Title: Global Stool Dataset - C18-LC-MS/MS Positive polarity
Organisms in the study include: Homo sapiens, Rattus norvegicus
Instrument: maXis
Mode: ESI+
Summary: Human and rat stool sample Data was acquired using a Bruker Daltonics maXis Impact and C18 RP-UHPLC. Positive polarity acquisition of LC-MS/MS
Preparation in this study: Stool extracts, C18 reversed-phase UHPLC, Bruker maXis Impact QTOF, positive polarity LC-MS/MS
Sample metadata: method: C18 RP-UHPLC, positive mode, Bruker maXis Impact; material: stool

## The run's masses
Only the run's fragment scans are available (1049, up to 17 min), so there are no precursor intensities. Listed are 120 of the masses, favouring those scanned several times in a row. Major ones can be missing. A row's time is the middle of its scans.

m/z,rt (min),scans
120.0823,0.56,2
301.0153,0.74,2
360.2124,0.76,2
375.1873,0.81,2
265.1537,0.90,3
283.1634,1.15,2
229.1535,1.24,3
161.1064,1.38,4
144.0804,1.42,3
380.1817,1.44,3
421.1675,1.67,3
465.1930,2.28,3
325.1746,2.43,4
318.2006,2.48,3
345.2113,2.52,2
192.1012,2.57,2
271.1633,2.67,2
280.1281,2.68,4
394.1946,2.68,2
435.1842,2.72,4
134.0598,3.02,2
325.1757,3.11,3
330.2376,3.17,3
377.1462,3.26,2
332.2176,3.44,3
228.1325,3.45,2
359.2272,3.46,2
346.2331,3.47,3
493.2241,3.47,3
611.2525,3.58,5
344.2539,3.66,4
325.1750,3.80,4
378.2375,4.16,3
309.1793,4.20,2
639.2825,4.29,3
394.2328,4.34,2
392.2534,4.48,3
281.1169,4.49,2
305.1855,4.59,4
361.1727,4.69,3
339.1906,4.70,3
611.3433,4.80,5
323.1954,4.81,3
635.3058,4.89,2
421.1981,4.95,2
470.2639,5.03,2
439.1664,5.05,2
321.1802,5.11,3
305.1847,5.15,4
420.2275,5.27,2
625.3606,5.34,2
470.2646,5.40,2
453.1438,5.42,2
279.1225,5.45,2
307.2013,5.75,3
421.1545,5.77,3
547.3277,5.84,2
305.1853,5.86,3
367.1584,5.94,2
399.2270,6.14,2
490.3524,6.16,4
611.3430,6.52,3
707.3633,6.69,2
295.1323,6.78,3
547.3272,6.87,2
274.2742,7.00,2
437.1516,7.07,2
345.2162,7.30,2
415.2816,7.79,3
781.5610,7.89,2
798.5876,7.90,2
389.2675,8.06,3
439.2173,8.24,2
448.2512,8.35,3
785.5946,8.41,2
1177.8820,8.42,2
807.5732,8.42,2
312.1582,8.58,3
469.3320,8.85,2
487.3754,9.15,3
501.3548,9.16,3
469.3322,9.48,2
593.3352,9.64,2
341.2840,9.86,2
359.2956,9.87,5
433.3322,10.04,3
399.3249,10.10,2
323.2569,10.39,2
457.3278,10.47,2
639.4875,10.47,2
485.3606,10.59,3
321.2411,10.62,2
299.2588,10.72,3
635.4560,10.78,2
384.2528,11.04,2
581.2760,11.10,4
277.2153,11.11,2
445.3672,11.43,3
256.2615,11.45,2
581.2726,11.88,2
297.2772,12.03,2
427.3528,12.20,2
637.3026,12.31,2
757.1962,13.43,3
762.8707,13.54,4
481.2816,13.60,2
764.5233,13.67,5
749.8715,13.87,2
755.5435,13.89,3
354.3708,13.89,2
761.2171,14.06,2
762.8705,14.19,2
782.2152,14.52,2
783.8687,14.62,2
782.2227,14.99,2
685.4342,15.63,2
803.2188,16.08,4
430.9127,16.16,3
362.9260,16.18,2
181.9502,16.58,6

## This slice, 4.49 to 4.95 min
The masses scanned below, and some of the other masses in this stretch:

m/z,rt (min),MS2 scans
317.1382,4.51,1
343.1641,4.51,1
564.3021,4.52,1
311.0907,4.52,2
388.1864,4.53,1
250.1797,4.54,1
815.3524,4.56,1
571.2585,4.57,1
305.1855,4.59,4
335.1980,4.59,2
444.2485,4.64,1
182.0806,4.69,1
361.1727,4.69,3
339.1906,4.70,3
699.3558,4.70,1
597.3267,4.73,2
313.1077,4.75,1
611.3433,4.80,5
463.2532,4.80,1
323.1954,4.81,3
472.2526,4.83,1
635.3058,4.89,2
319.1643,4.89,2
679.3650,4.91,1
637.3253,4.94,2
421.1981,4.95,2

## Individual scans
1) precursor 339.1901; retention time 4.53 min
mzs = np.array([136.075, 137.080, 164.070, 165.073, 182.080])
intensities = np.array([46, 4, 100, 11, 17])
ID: Tentative composition C17H27N2O5+. This ion alone may not settle the call.
Peak formulas, by exact mass: 136.075: C8H10NO+; 164.070: C9H10NO2+; 182.080: C9H12NO3+

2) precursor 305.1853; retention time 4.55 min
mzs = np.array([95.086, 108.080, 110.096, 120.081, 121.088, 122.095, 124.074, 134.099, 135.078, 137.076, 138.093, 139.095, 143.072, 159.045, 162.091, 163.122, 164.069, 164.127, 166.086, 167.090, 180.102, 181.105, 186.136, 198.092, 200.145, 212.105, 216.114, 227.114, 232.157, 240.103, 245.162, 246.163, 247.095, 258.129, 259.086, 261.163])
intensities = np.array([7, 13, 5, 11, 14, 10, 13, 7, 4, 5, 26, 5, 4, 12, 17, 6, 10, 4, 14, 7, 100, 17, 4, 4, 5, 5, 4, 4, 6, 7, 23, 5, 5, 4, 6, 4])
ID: Ion formula C17H25N2O3+; adduct and structure open.
Peak formulas, by exact mass: 95.086: C7H11+; 108.080: C7H10N+; 110.096: C7H12N+; 120.081: C8H10N+; 121.088: C8H11N+•; 122.095: C8H12N+; 159.045: C10H7O2+; 162.091: C10H12NO+; 163.122: C10H15N2+; 164.069: C9H10NO2+; 164.127: C7H18NO3+; 166.086: C9H12NO2+; 180.102: C10H14NO2+; 200.145: C14H18N+

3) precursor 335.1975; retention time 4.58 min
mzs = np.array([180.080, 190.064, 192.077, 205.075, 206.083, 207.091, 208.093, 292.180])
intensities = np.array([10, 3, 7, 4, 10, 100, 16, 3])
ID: Likely CN1CCN(Cc2ccc(-c3ccccc3-c3nn[nH]n3)cc2)CC1 (C19H22N6, [M+H]+). Likely class: Benzene and substituted derivatives.
Ranked candidates for C19H22N6 [M+H]+: CN1CCN(Cc2ccc(-c3ccccc3-c3nn[nH]n3)cc2)CC1, p=0.75; CCCCC(N)=NCc1ccc(-c2ccccc2-c2nn[nH]n2)cc1, p=0.03; none of these, p=0.22
Peak formulas, by exact mass: 180.080: C13H10N+; 205.075: C14H9N2+; 207.091: C14H11N2+

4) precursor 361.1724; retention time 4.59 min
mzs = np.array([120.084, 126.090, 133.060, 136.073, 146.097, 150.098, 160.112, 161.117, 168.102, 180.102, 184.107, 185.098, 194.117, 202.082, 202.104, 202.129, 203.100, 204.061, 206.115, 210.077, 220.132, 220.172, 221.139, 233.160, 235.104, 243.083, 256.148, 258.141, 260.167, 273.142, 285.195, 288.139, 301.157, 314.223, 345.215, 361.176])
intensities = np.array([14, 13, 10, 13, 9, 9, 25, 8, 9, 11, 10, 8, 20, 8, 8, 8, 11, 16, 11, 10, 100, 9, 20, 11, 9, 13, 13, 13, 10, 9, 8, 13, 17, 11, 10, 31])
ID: By mass alone: 160.112 C11H14N+, 146.097 C10H12N+.

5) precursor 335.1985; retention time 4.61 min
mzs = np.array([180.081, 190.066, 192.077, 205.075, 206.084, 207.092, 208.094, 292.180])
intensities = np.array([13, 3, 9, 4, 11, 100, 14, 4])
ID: Likely CN1CCN(Cc2ccc(-c3ccccc3-c3nn[nH]n3)cc2)CC1 (C19H22N6, [M+H]+). Likely class: Benzene and substituted derivatives.
Ranked candidates for C19H22N6 [M+H]+: CN1CCN(Cc2ccc(-c3ccccc3-c3nn[nH]n3)cc2)CC1, p=0.75; CCCCC(N)=NCc1ccc(-c2ccccc2-c2nn[nH]n2)cc1, p=0.03; none of these, p=0.22
Peak formulas, by exact mass: 180.081: C13H10N+; 206.084: C14H10N2+•; 207.092: C14H11N2+

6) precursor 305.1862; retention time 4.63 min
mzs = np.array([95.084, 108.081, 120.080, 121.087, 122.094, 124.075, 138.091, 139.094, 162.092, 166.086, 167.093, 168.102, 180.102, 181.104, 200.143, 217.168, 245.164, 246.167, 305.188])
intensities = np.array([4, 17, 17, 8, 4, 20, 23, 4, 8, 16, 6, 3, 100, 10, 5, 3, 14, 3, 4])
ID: Ion formula C17H25N2O3+; adduct and structure open.
Peak formulas, by exact mass: 108.081: C7H10N+; 120.080: C8H10N+; 124.075: C7H10NO+; 138.091: C8H12NO+; 162.092: C10H12NO+; 166.086: C9H12NO2+; 180.102: C10H14NO2+; 200.143: C14H18N+; 245.164: C15H21N2O+; 305.188: C17H25N2O3+ precursor

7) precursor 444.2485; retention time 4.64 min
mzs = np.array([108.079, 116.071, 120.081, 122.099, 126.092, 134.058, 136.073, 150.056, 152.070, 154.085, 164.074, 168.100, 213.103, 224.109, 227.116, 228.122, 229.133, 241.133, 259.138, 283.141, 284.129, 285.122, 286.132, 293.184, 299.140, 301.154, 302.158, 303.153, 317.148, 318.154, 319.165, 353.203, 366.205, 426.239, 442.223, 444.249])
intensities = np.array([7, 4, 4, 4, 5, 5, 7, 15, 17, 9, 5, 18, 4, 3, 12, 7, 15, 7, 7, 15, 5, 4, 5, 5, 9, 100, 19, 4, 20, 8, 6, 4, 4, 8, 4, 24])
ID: Likely formula C24H33N3O5 ([M+H]+, ion C24H34N3O5+). Likely class: Tetrapyrroles and derivatives.
Peak formulas, by exact mass: 116.071: C5H10NO2+; 120.081: C8H10N+; 126.092: C7H12NO+; 152.070: C8H10NO2+; 154.085: C8H12NO2+; 227.116: C11H17NO4+•; 228.122: C11H18NO4+; 229.133: C14H17N2O+; 241.133: C15H17N2O+; 283.141: C14H21NO5+•; 284.129: C17H18NO3+; 293.184: C16H25N2O3+; 299.140: C17H19N2O3+; 301.154: C17H21N2O3+; 317.148: C17H21N2O4+; 319.165: C17H23N2O4+; 426.239: C24H32N3O4+; 444.249: C24H34N3O5+ precursor

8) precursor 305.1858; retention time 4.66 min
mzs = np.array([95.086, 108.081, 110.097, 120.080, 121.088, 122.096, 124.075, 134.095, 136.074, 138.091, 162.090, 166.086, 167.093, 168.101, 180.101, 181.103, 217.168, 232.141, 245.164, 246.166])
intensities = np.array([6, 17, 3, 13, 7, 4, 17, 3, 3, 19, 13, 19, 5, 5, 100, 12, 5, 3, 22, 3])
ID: Ion formula C17H25N2O3+; adduct and structure open.
Peak formulas, by exact mass: 95.086: C7H11+; 108.081: C7H10N+; 120.080: C8H10N+; 122.096: C8H12N+; 124.075: C7H10NO+; 138.091: C8H12NO+; 162.090: C10H12NO+; 166.086: C9H12NO2+; 168.101: C9H14NO2+; 180.101: C10H14NO2+; 217.168: C14H21N2+; 245.164: C15H21N2O+

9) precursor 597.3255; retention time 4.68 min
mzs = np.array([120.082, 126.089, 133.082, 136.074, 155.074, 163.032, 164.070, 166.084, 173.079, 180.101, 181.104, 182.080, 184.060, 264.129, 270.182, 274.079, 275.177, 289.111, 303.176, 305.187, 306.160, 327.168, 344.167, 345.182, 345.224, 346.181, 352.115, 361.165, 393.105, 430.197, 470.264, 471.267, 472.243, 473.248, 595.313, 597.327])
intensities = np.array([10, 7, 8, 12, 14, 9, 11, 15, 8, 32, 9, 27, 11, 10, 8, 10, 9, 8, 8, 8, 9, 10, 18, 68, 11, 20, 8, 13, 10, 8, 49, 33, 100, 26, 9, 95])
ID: By mass alone: 120.082 C8H10N+.

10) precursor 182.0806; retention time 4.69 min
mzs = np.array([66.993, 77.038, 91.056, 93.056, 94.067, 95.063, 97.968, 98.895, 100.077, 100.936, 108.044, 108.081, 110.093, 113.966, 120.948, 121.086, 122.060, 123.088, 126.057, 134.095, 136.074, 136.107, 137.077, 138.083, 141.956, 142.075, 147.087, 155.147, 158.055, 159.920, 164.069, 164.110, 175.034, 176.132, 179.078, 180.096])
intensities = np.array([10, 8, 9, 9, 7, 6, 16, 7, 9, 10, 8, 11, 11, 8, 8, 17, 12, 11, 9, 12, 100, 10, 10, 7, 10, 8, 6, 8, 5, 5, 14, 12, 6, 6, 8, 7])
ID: Likely formula C9H11NO3 ([M+H]+, ion C9H12NO3+).
Peak formulas, by exact mass: 77.038: C6H5+; 108.044: C6H6NO+; 108.081: C7H10N+; 122.060: C7H8NO+; 136.074: C8H10NO+; 164.069: C9H10NO2+

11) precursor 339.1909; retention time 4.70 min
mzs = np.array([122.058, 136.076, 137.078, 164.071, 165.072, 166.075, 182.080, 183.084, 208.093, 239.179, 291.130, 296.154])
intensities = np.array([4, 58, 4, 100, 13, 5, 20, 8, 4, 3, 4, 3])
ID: Tentative composition C17H27N2O5+. This ion alone may not settle the call.
Peak formulas, by exact mass: 136.076: C8H10NO+; 164.071: C9H10NO2+; 182.080: C9H12NO3+

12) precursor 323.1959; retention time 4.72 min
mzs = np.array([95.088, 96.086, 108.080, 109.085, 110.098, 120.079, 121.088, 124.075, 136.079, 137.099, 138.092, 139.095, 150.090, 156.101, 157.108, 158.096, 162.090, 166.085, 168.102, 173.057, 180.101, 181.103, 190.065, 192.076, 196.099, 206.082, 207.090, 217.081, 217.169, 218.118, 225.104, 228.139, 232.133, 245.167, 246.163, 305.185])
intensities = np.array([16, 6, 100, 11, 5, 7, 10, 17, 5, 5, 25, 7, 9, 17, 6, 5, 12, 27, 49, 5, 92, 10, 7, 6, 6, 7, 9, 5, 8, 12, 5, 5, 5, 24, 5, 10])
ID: Tentative composition C17H27N2O4+.
Peak formulas, by exact mass: 108.080: C7H10N+; 124.075: C7H10NO+; 138.092: C8H12NO+; 156.101: C8H14NO2+; 158.096: C11H12N+; 162.090: C10H12NO+; 166.085: C9H12NO2+; 168.102: C9H14NO2+; 180.101: C10H14NO2+; 206.082: C11H12NO3+; 207.090: C14H11N2+; 217.169: C14H21N2+; 218.118: C13H16NO2+; 228.139: C15H18NO+; 232.133: C14H18NO2+; 305.185: C17H25N2O3+

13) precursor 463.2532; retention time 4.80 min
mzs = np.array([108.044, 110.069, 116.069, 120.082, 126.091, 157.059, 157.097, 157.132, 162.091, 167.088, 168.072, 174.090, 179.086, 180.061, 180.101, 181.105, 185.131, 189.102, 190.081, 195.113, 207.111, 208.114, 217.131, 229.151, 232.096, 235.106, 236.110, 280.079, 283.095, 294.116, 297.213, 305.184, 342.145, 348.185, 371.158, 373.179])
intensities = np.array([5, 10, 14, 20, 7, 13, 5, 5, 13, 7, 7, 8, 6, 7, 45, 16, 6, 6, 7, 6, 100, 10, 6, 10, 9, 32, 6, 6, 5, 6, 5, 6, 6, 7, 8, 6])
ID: By mass alone: 120.082 C8H10N+, 116.069 C5H10NO2+. Often a marker: 120.082 (phenylalanine immonium); isomers are possible.

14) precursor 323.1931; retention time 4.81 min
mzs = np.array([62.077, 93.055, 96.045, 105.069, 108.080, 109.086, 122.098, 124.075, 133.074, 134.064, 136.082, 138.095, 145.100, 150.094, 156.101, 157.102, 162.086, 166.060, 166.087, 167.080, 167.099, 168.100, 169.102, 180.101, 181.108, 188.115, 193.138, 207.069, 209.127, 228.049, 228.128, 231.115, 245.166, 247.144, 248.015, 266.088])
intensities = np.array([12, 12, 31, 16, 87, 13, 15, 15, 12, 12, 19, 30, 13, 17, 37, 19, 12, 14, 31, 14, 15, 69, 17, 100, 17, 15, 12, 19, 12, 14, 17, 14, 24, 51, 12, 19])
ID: By mass alone: 108.080 C7H10N+, 93.055 C3H9O3+.

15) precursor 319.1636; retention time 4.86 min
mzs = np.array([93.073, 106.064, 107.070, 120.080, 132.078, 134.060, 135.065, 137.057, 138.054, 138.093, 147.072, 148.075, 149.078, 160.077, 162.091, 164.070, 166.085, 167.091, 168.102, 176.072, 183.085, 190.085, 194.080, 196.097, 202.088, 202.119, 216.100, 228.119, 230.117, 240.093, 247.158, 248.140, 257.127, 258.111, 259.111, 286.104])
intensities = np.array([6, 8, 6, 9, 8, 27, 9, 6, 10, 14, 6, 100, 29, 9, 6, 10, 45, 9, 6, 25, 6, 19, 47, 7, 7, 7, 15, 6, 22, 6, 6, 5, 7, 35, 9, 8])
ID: Likely formula C17H22N2O4 ([M+H]+, ion C17H23N2O4+). A better scan would help confirm this.
Ranked candidates for C17H22N2O4 [M+H]+: CCc1c(Cc2[nH]c(C(=O)O)c(C)c2CC)[nH]c(C(=O)O)c1C, p=0.11; none of these, p=0.89
Peak formulas, by exact mass: 107.070: C4H11O3+; 120.080: C8H10N+; 134.060: C8H8NO+; 138.054: C7H8NO2+; 148.075: C9H10NO+; 162.091: C10H12NO+; 164.070: C9H10NO2+; 166.085: C9H12NO2+; 168.102: C9H14NO2+; 176.072: C10H10NO2+; 190.085: C11H12NO2+; 194.080: C10H12NO3+; 196.097: C10H14NO3+; 216.100: C13H14NO2+; 230.117: C14H16NO2+; 257.127: C15H17N2O2+; 258.111: C15H16NO3+

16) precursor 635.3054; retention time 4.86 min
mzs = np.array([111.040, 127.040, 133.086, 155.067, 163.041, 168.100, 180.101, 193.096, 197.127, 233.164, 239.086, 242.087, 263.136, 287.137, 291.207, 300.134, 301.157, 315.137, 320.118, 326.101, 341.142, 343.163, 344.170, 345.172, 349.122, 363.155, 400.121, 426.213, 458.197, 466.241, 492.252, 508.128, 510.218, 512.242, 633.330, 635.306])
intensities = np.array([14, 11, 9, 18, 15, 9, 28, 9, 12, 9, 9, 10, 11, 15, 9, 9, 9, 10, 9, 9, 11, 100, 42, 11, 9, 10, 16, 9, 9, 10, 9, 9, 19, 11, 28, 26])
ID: Tentative composition C34H43N4O8+. The call may need more than this one scan.
Peak formulas, by exact mass: 155.067: C6H9N3O2+•; 180.101: C10H14NO2+; 193.096: C10H13N2O2+; 197.127: C10H17N2O2+; 233.164: C14H21N2O+; 242.087: C7H16NO8+; 287.137: C16H19N2O3+; 291.207: C17H27N2O2+; 300.134: C16H18N3O3+; 315.137: C22H19O2+; 320.118: C22H14N3+; 326.101: C18H16NO5+; 341.142: C23H19NO2+•; 344.170: C16H26NO7+; 349.122: C25H17O2+; 363.155: C18H23N2O6+; 426.213: C21H32NO8+; 458.197: C28H28NO5+; 466.241: C24H36NO8+; 635.306: C34H43N4O8+ precursor

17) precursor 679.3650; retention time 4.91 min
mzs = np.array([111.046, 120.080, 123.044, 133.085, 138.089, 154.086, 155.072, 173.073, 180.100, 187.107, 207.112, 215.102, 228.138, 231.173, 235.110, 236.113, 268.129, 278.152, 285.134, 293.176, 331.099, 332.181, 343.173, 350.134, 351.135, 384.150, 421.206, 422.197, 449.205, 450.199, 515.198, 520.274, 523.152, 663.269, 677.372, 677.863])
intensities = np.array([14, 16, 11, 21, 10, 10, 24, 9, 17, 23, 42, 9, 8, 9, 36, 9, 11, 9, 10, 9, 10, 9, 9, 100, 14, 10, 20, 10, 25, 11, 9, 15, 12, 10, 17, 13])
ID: Tentative composition C32H51N6O10+. A better scan would help confirm this.
Peak formulas, by exact mass: 120.080: C8H10N+; 123.044: C7H7O2+; 138.089: C6H10N4+•; 154.086: C8H12NO2+; 155.072: C11H9N+•; 187.107: C8H15N2O3+; 207.112: C11H15N2O2+; 215.102: C9H15N2O4+; 228.138: C15H18NO+; 231.173: C16H23O+; 268.129: C12H18N3O4+; 332.181: C14H26N3O6+; 350.134: C16H20N3O6+; 384.150: C15H22N5O7+; 449.205: C21H29N4O7+; 450.199: C20H28N5O7+; 520.274: C25H38N5O7+

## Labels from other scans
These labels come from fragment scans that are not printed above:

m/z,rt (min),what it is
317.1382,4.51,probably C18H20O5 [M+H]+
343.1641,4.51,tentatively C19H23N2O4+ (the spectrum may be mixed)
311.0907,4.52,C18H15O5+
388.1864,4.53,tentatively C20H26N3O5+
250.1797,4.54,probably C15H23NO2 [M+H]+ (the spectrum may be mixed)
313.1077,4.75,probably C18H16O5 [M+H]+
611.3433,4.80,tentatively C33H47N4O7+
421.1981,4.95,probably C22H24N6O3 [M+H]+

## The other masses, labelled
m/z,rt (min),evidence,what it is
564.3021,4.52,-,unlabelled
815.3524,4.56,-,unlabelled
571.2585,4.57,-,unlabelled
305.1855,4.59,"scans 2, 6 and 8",C17H25N2O3+
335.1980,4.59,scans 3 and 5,"likely CN1CCN(Cc2ccc(-c3ccccc3-c3nn[nH]n3)cc2)CC1, C19H22N6 [M+H]+"
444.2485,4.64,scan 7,probably C24H33N3O5 [M+H]+
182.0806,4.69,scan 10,probably C9H11NO3 [M+H]+
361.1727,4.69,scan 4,unlabelled
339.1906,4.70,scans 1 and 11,tentatively C17H27N2O5+
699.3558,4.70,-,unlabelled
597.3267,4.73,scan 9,unlabelled
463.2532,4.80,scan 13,unlabelled
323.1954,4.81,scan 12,tentatively C17H27N2O4+
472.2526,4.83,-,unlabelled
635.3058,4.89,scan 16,tentatively C34H43N4O8+
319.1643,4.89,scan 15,probably C17H22N2O4 [M+H]+
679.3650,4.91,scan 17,tentatively C32H51N6O10+
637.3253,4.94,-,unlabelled